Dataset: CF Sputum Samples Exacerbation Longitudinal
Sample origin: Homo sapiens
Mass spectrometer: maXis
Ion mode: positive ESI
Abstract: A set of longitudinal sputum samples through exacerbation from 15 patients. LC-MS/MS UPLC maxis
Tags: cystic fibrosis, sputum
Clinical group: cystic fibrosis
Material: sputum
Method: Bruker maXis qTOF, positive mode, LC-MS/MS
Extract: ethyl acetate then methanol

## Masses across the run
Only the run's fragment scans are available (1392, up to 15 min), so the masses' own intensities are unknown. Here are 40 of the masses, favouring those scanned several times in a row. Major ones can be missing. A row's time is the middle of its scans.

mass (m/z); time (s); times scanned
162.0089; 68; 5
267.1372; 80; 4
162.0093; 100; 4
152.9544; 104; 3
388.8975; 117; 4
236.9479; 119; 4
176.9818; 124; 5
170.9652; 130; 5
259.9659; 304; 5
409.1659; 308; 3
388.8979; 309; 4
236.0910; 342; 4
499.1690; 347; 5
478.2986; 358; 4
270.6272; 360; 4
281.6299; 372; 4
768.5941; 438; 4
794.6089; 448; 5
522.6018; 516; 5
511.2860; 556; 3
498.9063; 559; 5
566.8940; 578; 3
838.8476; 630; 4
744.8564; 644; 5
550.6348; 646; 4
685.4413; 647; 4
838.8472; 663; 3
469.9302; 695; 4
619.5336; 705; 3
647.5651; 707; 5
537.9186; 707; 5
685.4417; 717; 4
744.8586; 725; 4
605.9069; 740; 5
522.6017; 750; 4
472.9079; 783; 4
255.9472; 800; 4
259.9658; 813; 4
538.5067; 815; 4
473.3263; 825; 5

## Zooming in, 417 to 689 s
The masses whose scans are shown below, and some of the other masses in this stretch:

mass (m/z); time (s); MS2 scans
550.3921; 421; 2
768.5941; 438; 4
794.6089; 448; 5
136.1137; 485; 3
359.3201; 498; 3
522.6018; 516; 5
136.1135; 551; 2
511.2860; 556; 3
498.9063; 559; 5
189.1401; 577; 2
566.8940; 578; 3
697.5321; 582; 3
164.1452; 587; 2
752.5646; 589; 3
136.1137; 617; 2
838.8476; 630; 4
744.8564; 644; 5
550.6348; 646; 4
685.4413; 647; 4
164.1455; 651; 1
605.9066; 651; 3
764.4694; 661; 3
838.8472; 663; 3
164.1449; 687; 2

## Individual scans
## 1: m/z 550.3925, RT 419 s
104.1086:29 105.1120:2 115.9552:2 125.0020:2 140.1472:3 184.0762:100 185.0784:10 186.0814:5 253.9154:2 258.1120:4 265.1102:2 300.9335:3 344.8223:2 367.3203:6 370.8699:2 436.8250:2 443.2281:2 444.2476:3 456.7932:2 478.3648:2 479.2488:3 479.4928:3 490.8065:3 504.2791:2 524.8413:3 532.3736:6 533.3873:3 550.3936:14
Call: [M+H]+ of LPC 20:1, C28H56NO7P.

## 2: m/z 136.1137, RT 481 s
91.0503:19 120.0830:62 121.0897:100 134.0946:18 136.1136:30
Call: Composition C9H14N+; not identified further.

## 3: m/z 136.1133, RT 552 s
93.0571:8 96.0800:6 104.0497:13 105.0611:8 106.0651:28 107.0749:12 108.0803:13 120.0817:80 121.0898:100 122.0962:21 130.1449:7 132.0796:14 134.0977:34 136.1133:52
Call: Composition C9H14N+; not identified further. Class: Pyridines and derivatives.

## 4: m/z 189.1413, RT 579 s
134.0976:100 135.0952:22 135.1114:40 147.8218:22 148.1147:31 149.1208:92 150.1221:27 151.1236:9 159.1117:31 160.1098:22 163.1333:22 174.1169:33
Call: Composition C12H17N2+; not identified further.

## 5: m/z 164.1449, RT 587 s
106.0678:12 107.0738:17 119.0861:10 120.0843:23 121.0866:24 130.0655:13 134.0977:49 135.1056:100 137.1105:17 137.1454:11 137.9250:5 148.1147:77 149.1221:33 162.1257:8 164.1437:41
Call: C11H18N+; most likely C11H17N as [M+H]+. No structure assigned.

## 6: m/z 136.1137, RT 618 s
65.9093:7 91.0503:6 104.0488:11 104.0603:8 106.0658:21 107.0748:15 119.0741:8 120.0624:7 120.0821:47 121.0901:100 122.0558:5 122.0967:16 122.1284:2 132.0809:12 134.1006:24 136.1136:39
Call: Composition C9H14N+; not identified further. Class: Pyridines and derivatives.

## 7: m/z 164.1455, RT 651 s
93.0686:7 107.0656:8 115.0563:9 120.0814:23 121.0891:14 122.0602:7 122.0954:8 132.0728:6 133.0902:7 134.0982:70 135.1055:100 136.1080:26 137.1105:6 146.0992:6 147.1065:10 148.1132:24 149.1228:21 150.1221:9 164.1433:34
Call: C11H18N+; most likely C11H17N as [M+H]+. No structure assigned. Class: Pyridines and derivatives.

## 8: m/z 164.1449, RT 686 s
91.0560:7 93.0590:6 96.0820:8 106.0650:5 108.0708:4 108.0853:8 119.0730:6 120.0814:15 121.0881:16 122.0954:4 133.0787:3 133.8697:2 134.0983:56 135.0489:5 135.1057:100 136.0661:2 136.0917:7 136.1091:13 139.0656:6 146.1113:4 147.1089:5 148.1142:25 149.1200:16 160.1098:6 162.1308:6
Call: C11H18N+; most likely C11H17N as [M+H]+. No structure assigned. Class: Pyridines and derivatives.

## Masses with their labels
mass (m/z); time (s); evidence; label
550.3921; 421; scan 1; LPC 20:1, C28H56NO7P [M+H]+
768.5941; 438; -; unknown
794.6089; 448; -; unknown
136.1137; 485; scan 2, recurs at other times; C9H14N+ (perhaps background, or a peak's tail)
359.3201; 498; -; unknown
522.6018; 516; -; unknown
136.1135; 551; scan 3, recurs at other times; C9H14N+ (perhaps background, or a peak's tail)
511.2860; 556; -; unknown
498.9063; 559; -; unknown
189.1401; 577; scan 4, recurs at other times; C12H17N2+ (perhaps background, or a peak's tail)
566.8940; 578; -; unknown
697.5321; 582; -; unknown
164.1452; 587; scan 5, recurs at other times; probably C11H17N [M+H]+ (perhaps background, or a peak's tail)
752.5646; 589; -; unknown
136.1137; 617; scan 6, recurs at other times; C9H14N+ (perhaps background, or a peak's tail)
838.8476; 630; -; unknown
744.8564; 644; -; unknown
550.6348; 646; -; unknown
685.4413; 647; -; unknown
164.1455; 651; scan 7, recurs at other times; probably C11H17N [M+H]+ (perhaps background, or a peak's tail)
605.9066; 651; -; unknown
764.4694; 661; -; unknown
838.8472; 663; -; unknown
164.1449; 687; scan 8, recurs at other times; probably C11H17N [M+H]+ (perhaps background, or a peak's tail)